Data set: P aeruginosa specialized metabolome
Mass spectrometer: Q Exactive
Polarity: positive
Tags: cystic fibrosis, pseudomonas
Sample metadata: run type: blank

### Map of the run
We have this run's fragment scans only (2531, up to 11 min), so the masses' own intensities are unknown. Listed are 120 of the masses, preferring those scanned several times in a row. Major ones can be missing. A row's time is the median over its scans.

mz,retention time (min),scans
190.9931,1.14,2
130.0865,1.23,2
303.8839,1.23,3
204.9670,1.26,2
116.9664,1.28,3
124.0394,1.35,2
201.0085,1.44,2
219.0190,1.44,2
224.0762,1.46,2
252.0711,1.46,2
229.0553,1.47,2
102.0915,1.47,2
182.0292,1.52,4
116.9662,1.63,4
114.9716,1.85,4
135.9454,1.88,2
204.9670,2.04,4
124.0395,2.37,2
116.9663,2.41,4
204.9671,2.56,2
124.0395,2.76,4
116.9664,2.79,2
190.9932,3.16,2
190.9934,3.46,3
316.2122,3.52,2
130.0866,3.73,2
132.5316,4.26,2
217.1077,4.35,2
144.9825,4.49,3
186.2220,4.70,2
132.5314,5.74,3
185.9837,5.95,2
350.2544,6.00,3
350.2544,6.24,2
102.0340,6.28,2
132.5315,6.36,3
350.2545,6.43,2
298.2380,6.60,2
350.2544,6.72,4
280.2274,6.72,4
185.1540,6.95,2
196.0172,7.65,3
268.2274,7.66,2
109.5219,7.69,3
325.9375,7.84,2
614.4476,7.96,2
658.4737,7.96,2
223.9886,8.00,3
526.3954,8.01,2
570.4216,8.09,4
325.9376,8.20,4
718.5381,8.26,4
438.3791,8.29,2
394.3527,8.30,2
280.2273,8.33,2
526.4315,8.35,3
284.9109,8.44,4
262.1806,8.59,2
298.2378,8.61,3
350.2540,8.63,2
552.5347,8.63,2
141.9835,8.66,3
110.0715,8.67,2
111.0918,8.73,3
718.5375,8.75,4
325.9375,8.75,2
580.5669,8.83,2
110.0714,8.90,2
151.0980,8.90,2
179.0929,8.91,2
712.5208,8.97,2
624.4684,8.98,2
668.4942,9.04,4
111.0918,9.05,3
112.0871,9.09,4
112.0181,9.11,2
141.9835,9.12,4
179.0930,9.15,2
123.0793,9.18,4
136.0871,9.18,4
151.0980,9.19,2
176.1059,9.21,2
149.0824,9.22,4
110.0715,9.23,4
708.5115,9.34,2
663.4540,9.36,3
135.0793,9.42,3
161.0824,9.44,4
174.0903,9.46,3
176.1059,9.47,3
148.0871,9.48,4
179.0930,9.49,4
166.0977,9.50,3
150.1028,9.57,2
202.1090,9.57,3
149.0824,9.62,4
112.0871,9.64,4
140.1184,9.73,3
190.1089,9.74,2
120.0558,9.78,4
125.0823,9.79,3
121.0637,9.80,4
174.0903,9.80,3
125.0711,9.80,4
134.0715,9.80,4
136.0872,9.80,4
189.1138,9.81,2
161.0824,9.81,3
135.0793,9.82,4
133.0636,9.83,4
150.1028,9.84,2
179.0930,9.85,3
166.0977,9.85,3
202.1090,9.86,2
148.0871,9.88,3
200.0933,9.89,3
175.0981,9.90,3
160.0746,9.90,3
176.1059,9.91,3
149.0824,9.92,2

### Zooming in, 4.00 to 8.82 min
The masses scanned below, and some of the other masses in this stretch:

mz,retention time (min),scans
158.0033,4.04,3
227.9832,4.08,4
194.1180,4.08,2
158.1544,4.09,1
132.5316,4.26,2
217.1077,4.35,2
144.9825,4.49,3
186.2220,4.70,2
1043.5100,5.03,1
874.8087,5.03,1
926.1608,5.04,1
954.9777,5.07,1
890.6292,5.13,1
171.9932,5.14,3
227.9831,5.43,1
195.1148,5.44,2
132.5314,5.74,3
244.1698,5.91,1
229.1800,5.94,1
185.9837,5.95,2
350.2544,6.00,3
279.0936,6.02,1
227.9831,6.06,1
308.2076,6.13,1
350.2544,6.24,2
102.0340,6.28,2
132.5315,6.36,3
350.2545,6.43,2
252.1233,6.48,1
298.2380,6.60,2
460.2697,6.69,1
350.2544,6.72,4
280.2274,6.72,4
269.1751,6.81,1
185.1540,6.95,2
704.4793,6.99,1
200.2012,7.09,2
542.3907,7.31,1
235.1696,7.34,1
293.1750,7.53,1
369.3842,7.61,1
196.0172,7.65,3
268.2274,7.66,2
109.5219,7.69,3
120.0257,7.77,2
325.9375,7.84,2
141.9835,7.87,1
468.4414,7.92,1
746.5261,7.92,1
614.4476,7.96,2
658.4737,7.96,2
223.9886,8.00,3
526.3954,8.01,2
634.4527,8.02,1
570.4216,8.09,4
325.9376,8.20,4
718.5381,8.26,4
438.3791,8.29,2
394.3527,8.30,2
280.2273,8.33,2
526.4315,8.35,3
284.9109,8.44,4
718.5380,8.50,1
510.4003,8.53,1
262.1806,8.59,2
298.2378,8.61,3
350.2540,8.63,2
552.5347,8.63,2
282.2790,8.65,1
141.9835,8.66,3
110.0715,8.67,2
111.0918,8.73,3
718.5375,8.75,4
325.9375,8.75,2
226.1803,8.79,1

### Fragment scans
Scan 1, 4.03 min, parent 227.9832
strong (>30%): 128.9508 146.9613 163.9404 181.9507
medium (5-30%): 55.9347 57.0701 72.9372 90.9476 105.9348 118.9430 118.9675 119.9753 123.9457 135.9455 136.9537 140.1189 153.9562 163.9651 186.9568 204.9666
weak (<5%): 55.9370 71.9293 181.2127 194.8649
Reads as inorganic or metal-containing ion.

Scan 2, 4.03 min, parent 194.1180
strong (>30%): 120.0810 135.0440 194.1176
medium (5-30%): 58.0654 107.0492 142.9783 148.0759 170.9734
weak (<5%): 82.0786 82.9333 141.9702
Tentatively (4-carboxyphenyl)methyl-trimethylazanium, C[N+](C)(C)Cc1ccc(C(=O)O)cc1 (C11H16NO2, [M]+).
Peaks:
58.0654 C3H8N+
107.0492 C7H7O+
120.0810 C8H10N+
135.0440 C8H7O2+
148.0759 C9H10NO+
194.1176 C11H16NO2+ precursor
Ranked candidates for C11H16NO2 [M]+:
(4-carboxyphenyl)methyl-trimethylazanium, C[N+](C)(C)Cc1ccc(C(=O)O)cc1, p=0.53
(3-carboxyphenyl)methyl-trimethylazanium, C[N+](C)(C)Cc1cccc(C(=O)O)c1, p=0.06
none of these, p=0.41

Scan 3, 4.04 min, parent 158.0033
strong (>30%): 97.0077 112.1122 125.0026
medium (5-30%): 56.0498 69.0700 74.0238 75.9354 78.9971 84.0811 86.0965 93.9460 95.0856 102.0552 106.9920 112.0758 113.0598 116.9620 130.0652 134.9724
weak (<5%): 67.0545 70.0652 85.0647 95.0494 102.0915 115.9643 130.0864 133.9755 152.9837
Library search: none. No formula scored well.

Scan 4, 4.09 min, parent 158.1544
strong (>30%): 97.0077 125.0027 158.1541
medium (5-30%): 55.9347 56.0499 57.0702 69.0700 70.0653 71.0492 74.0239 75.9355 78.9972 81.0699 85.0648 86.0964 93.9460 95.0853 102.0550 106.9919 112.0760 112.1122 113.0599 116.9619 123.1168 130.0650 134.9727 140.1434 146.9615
Likely formula C9H19NO ([M+H]+, ion C9H20NO+). Some main peaks are unassigned, so the spectrum may be mixed.

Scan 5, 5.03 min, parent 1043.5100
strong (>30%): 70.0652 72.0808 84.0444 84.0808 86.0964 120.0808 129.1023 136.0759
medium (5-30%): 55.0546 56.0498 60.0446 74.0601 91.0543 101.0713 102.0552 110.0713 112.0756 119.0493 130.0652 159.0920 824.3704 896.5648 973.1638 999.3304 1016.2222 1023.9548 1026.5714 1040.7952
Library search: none. No formula scored well. Low-mass fragments fit 159.0920 C10H11N2+, 136.0759 C8H10NO+, 130.0652 C9H8N+, 129.1023 C6H13N2O+, 120.0808 C8H10N+, 112.0756 C6H10NO+, 110.0713 C5H8N3+, 102.0552 C4H8NO2+, 101.0713 C4H9N2O+, 91.0543 C7H7+, 86.0964 C5H12N+, 84.0808 C5H10N+, 84.0444 C4H6NO+, 74.0601 C3H8NO+, 72.0808 C4H10N+, 70.0652 C4H8N+, 60.0446 C2H6NO+, 56.0498 C3H6N+, 55.0546 C4H7+. Possible markers: 159.0920 (tryptophan immonium), 136.0759 (tyrosine immonium), 130.0652 (indole methylene).

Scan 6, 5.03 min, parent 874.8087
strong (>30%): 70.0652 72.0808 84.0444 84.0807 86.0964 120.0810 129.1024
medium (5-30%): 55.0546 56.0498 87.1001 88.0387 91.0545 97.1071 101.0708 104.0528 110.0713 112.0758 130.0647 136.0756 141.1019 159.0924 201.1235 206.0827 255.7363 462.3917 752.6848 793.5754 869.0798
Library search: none. No formula scored well. Low-mass fragments fit 141.1019 C7H13N2O+, 136.0756 C8H10NO+, 130.0647 C9H8N+, 129.1024 C6H13N2O+, 120.0810 C8H10N+, 112.0758 C6H10NO+, 110.0713 C5H8N3+, 101.0708 C4H9N2O+, 91.0545 C7H7+, 88.0387 C3H6NO2+, 86.0964 C5H12N+, 84.0807 C5H10N+, 84.0444 C4H6NO+, 72.0808 C4H10N+, 70.0652 C4H8N+, 56.0498 C3H6N+, 55.0546 C4H7+. Possible markers: 136.0756 (tyrosine immonium), 120.0810 (phenylalanine immonium), 110.0713 (histidine immonium).

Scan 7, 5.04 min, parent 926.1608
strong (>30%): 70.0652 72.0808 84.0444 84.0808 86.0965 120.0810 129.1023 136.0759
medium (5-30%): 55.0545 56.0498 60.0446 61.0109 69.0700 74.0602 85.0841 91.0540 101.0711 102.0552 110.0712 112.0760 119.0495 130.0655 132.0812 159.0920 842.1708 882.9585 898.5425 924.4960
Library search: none. No formula scored well. Low-mass fragments fit 159.0920 C10H11N2+, 136.0759 C8H10NO+, 132.0812 C9H10N+, 130.0655 C9H8N+, 129.1023 C6H13N2O+, 120.0810 C8H10N+, 112.0760 C6H10NO+, 110.0712 C5H8N3+, 102.0552 C4H8NO2+, 101.0711 C4H9N2O+, 91.0540 C7H7+, 86.0965 C5H12N+, 84.0808 C5H10N+, 84.0444 C4H6NO+, 74.0602 C3H8NO+, 72.0808 C4H10N+, 70.0652 C4H8N+, 69.0700 C5H9+, 60.0446 C2H6NO+, 56.0498 C3H6N+, 55.0545 C4H7+. Possible markers: 136.0759 (tyrosine immonium), 120.0810 (phenylalanine immonium), 110.0712 (histidine immonium).

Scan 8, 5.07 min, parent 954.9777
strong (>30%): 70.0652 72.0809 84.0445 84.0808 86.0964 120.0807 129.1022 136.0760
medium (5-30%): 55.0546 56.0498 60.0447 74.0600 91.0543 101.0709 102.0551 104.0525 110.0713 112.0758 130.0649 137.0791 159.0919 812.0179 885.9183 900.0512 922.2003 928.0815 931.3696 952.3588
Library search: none. No formula scored well. Low-mass fragments fit 159.0919 C10H11N2+, 136.0760 C8H10NO+, 130.0649 C9H8N+, 129.1022 C6H13N2O+, 120.0807 C8H10N+, 112.0758 C6H10NO+, 110.0713 C5H8N3+, 102.0551 C4H8NO2+, 101.0709 C4H9N2O+, 91.0543 C7H7+, 86.0964 C5H12N+, 84.0808 C5H10N+, 84.0445 C4H6NO+, 74.0600 C3H8NO+, 72.0809 C4H10N+, 70.0652 C4H8N+, 60.0447 C2H6NO+, 56.0498 C3H6N+, 55.0546 C4H7+. Possible markers: 159.0919 (tryptophan immonium), 136.0760 (tyrosine immonium), 120.0807 (phenylalanine immonium).

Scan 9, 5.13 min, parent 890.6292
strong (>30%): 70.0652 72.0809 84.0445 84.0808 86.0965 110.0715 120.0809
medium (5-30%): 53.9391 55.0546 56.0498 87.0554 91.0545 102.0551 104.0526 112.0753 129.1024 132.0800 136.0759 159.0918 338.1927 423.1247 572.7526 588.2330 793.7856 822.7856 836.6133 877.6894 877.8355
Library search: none. No formula scored well. Low-mass fragments fit 159.0918 C10H11N2+, 136.0759 C8H10NO+, 129.1024 C6H13N2O+, 120.0809 C8H10N+, 112.0753 C6H10NO+, 110.0715 C5H8N3+, 102.0551 C4H8NO2+, 91.0545 C7H7+, 87.0554 C3H7N2O+, 86.0965 C5H12N+, 84.0808 C5H10N+, 84.0445 C4H6NO+, 72.0809 C4H10N+, 70.0652 C4H8N+, 56.0498 C3H6N+, 55.0546 C4H7+. Possible markers: 136.0759 (tyrosine immonium), 120.0809 (phenylalanine immonium), 110.0715 (histidine immonium).

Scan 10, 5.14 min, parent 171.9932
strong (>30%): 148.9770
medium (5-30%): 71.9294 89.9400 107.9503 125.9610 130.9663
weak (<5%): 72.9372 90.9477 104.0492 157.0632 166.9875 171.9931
Reads as inorganic or metal-containing ion.

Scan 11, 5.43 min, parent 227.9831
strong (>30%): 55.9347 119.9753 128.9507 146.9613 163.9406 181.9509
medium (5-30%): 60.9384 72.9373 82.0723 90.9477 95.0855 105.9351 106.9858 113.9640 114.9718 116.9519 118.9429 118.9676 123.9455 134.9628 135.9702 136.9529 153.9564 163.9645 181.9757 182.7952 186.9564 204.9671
Reads as inorganic or metal-containing ion.

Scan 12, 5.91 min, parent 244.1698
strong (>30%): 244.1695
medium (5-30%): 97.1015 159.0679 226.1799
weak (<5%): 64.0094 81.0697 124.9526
Tentative composition C16H22NO+.
Peaks:
81.0697 C6H9+
97.1015 C7H13+
159.0679 C10H9NO+•
244.1695 C16H22NO+ precursor
Ranked candidates:
HHQ, CCCCCCCc1cc(=O)c2ccccc2[nH]1 as [M+H]+, p=0.16
Bufuralol, CCc1cccc2cc(C(O)CNC(C)(C)C)oc12 as [M+H-H2O]+, p=0.05
none of these, p=0.79

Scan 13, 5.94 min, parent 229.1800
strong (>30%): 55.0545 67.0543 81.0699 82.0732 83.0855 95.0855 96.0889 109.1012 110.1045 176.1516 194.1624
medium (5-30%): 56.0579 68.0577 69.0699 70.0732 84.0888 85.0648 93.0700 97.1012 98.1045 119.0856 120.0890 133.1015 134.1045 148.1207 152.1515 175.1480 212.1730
Likely formula C13H24O3 ([M+H]+, ion C13H25O3+).
Peaks:
55.0545 C4H7+
67.0543 C5H7+
69.0699 C5H9+
81.0699 C6H9+
83.0855 C6H11+
85.0648 C5H9O+
93.0700 C7H9+
95.0855 C7H11+
97.1012 C7H13+
109.1012 C8H13+
119.0856 C9H11+
133.1015 C10H13+
175.1480 C13H19+

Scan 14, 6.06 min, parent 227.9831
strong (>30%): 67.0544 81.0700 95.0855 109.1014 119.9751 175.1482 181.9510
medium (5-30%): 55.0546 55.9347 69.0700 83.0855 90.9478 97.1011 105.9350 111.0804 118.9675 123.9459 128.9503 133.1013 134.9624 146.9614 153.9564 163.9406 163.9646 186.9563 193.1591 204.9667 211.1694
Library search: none. No formula scored well.

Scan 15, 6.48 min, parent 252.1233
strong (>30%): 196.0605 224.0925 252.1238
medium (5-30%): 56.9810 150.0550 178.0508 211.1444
Likely CCOC(=O)c1cc(C(=O)OCC)c(C)nc1C (C13H17NO4, [M+H]+).
Peaks:
150.0550 C8H8NO2+
178.0508 C9H8NO3+
196.0605 C9H10NO4+
224.0925 C11H14NO4+
252.1238 C13H18NO4+ precursor
Ranked candidates for C13H17NO4 [M+H]+:
CCOC(=O)c1cc(C(=O)OCC)c(C)nc1C, p=0.73
diethyl 2-ethylpyridine-3,5-dicarboxylate, CCOC(=O)c1cnc(CC)c(C(=O)OCC)c1, p=0.08
none of these, p=0.19

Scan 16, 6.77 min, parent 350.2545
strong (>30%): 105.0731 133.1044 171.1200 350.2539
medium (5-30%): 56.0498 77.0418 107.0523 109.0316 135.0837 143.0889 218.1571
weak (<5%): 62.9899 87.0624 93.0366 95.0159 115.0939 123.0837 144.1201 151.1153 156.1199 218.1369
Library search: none. Ranked ion formulas (unconfirmed): C18H40NOS2+, score 0.14. Low-mass fragments fit 56.0498 C3H6N+.

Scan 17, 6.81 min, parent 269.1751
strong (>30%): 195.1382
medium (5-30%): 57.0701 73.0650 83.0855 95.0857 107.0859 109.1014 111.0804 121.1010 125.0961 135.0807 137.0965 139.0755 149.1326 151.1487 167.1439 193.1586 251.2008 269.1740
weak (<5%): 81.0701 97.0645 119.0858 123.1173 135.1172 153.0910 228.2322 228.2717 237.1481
Likely formula C15H24O4 ([M+H]+, ion C15H25O4+).
Peaks:
57.0701 C4H9+
73.0650 C4H9O+
81.0701 C6H9+
83.0855 C6H11+
95.0857 C7H11+
107.0859 C8H11+
109.1014 C8H13+
111.0804 C7H11O+
119.0858 C9H11+
121.1010 C9H13+
123.1173 C9H15+
125.0961 C8H13O+
135.0807 C9H11O+
135.1172 C10H15+
137.0965 C9H13O+
139.0755 C8H11O2+
149.1326 C11H17+
151.1487 C11H19+
167.1439 C11H19O+
193.1586 C13H21O+
195.1382 C12H19O2+
237.1481 C14H21O3+
269.1740 C15H25O4+ precursor

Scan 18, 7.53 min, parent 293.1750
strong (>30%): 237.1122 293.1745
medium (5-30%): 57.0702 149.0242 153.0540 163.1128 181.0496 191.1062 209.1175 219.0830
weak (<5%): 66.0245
Tentative composition C17H25O4+. This spectrum alone may not be enough to confirm it.
Peaks:
57.0702 C4H9+
149.0242 C8H5O3+
153.0540 C8H9O3+
181.0496 C9H9O4+
191.1062 C12H15O2+
209.1175 C12H17O3+
237.1122 C13H17O4+
293.1745 C17H25O4+ precursor

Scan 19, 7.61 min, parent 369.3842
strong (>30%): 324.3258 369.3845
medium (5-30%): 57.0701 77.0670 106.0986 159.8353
Likely formula C23H48N2O ([M+H]+, ion C23H49N2O+).
Peaks:
57.0701 C4H9+
324.3258 C21H42NO+
369.3845 C23H49N2O+ precursor
Ranked candidates for C23H48N2O [M+H]+:
Stearamidopropyl dimethylamine, CCCCCCCCCCCCCCCCCC(=O)NCCCN(C)C, p=0.37
N-[3-(dimethylamino)propyl]-16-methylheptadecanamide, CC(C)CCCCCCCCCCCCCCC(=O)NCCCN(C)C, p=0.18
N-[1-(dimethylamino)propan-2-yl]octadecanamide, CCCCCCCCCCCCCCCCCC(=O)NC(C)CN(C)C, p=0.09
none of these, p=0.36

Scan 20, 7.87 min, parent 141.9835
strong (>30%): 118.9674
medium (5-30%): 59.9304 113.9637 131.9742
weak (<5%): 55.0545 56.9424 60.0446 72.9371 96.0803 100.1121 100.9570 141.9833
Reads as inorganic or metal-containing ion.

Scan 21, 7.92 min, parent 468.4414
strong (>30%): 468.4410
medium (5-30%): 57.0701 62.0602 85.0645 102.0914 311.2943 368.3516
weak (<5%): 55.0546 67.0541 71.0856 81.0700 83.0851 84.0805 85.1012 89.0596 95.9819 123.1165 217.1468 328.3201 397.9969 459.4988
Likely CCCCCCCCCCCCCCCCCC(=O)OCCN1C(C)(C)CC(O)CC1(C)C or a close isomer (C29H57NO3, [M+H]+). Class: Fatty Acyls.
Peaks:
55.0546 C4H7+
57.0701 C4H9+
62.0602 C2H8NO+
67.0541 C5H7+
71.0856 C5H11+
81.0700 C6H9+
83.0851 C6H11+
84.0805 C5H10N+
85.0645 C5H9O+
85.1012 C6H13+
102.0914 C5H12NO+
123.1165 C9H15+
311.2943 C20H39O2+
328.3201 C20H42NO2+
368.3516 C23H46NO2+
468.4410 C29H58NO3+ precursor

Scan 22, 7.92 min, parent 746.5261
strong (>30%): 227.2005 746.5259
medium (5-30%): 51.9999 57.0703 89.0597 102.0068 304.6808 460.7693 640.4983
Tentative composition C36H76NO14+.
Peaks:
57.0703 C4H9+
89.0597 C4H9O2+
227.2005 C14H27O2+
640.4983 C33H70NO10+
746.5259 C36H76NO14+ precursor
Ranked candidates for C36H72O14 [M+NH4]+:
CCCCCCCCCCCC(=O)OCCOCCOCCOCCOCCOCCOCCOCCOCCOCCOCCOCCO, p=0.12
none of these, p=0.88

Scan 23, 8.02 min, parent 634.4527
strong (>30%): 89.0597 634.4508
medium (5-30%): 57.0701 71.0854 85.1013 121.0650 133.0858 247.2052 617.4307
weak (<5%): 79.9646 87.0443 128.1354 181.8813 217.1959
Tentatively Nonoxynol-9, CCCCCCCCCc1ccc(OCCOCCOCCOCCOCCOCCOCCOCCOCCO)cc1 (C33H60O10, [M+NH4]+).
Peaks:
57.0701 C4H9+
71.0854 C5H11+
85.1013 C6H13+
87.0443 C4H7O2+
89.0597 C4H9O2+
121.0650 C8H9O+
133.0858 C6H13O3+
217.1959 C16H25+
247.2052 C17H27O+
634.4508 C33H64NO10+ precursor
Ranked candidates for C33H60O10 [M+NH4]+:
Nonoxynol-9, CCCCCCCCCc1ccc(OCCOCCOCCOCCOCCOCCOCCOCCOCCO)cc1, p=0.51
CCCCCCC(C)(C)c1ccc(OCCOCCOCCOCCOCCOCCOCCOCCOCCO)cc1, p=0.08
CCC(C)CC(C)(CC)c1ccc(OCCOCCOCCOCCOCCOCCOCCOCCOCCO)cc1, p=0.06
CCC(C)CCC(CC)c1ccc(OCCOCCOCCOCCOCCOCCOCCOCCOCCO)cc1, p=0.06
none of these, p=0.29

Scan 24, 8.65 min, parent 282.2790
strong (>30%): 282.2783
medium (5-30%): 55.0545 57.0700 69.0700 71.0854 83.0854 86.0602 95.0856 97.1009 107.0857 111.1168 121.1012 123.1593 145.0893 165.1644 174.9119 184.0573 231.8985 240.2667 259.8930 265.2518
Tentatively the lipid FA 18:1 amide (C18H35NO, [M+H]+).
Peaks:
55.0545 C4H7+
57.0700 C4H9+
69.0700 C5H9+
71.0854 C5H11+
83.0854 C6H11+
86.0602 C4H8NO+
95.0856 C7H11+
97.1009 C7H13+
107.0857 C8H11+
111.1168 C8H15+
121.1012 C9H13+
165.1644 C12H21+
265.2518 C18H33O+
282.2783 C18H36NO+ precursor

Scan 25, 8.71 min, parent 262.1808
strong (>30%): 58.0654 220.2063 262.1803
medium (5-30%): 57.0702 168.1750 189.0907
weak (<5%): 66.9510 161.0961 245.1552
Tentative composition C16H24NO2+.
Peaks:
57.0702 C4H9+
58.0654 C3H8N+
161.0961 C11H13O+
189.0907 C12H13O2+
262.1803 C16H24NO2+ precursor
Ranked candidates for C16H25NO3 [M+H-H2O]+:
Axomadol, COc1cccc(C2(O)CC(O)CCC2CN(C)C)c1, p=0.29
none of these, p=0.71

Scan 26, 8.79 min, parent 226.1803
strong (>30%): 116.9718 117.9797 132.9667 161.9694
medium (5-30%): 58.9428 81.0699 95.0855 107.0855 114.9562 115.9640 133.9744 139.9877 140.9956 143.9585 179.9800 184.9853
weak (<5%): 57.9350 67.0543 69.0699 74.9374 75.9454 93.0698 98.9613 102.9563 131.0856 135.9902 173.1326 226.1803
Tentative composition C13H24NO2+. This spectrum alone may not be enough to confirm it. Some main peaks are unassigned, so the spectrum may be mixed.

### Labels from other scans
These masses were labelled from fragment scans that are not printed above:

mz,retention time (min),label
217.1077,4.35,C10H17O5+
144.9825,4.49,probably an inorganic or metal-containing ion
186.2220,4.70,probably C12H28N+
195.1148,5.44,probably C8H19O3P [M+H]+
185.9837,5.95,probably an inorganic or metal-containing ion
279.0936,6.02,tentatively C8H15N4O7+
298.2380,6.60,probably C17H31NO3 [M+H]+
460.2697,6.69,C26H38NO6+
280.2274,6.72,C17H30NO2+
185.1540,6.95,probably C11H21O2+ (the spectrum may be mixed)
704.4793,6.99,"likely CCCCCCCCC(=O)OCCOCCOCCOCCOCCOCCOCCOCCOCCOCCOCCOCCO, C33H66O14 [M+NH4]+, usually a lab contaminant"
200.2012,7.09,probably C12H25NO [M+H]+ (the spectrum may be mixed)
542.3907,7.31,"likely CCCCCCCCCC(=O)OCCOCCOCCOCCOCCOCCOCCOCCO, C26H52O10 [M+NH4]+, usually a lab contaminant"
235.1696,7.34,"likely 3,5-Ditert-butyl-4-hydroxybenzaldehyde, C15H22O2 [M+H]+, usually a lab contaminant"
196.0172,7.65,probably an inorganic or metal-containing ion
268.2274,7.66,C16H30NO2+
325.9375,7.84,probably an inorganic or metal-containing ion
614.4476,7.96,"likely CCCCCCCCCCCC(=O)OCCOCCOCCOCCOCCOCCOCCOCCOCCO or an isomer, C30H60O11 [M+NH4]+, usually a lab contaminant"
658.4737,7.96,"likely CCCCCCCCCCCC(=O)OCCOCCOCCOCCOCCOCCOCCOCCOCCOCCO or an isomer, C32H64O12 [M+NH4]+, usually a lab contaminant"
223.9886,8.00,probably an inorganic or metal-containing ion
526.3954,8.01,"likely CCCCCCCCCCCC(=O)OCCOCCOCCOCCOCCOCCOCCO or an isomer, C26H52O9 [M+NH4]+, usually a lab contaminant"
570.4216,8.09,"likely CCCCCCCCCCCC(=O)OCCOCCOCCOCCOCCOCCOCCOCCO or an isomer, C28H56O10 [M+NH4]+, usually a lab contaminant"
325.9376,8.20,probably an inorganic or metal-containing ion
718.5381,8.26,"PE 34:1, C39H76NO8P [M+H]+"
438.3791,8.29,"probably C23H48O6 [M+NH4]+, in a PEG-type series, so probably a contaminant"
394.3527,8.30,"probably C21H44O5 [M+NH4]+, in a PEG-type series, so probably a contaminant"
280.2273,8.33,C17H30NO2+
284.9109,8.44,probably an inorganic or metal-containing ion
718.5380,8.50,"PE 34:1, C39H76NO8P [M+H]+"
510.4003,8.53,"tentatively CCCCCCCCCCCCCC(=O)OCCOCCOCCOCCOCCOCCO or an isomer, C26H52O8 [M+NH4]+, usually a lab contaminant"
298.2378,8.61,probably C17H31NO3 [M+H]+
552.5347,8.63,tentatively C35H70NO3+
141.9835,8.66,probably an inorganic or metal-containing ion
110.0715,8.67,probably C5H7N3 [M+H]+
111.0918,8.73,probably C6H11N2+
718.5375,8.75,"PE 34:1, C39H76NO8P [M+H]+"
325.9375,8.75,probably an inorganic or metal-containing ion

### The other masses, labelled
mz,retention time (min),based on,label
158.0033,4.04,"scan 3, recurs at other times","unknown (perhaps background, or a peak's tail)"
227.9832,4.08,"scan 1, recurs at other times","probably an inorganic or metal-containing ion (perhaps background, or a peak's tail)"
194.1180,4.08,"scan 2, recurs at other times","tentatively (4-carboxyphenyl)methyl-trimethylazanium, C11H16NO2 [M]+, usually a lab contaminant (perhaps background, or a peak's tail)"
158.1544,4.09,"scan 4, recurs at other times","probably C9H19NO [M+H]+ (the spectrum may be mixed) (perhaps background, or a peak's tail)"
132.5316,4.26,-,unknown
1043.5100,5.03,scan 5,unknown
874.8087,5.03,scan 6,unknown
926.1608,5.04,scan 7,unknown
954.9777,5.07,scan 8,unknown
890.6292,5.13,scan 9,unknown
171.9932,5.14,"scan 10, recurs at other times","probably an inorganic or metal-containing ion (perhaps background, or a peak's tail)"
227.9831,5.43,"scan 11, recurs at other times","probably an inorganic or metal-containing ion (perhaps background, or a peak's tail)"
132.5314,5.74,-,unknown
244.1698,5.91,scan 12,tentatively C16H22NO+
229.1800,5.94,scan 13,probably C13H24O3 [M+H]+
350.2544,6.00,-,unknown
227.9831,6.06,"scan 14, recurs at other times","unknown (perhaps background, or a peak's tail)"
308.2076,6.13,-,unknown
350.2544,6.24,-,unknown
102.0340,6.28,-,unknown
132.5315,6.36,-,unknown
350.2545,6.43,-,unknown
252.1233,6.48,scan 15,"likely CCOC(=O)c1cc(C(=O)OCC)c(C)nc1C, C13H17NO4 [M+H]+"
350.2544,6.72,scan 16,unknown
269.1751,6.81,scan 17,probably C15H24O4 [M+H]+
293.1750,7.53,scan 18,tentatively C17H25O4+
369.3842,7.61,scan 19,probably C23H48N2O [M+H]+
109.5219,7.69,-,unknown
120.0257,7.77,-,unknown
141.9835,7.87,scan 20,probably an inorganic or metal-containing ion
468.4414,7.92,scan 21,"likely CCCCCCCCCCCCCCCCCC(=O)OCCN1C(C)(C)CC(O)CC1(C)C or an isomer, C29H57NO3 [M+H]+, usually a lab contaminant"
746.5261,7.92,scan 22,"tentatively C36H76NO14+, in a PEG-type series, so probably a contaminant"
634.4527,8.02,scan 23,"tentatively Nonoxynol-9, C33H60O10 [M+NH4]+, usually a lab contaminant"
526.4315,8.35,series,"likely an ethoxylated polymer, in a series 44.026 Da apart in neutral mass"
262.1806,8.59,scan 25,tentatively C16H24NO2+
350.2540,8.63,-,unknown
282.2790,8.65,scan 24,"tentatively FA 18:1 amide, C18H35NO [M+H]+, usually a lab contaminant"
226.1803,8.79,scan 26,tentatively C13H24NO2+ (the spectrum may be mixed)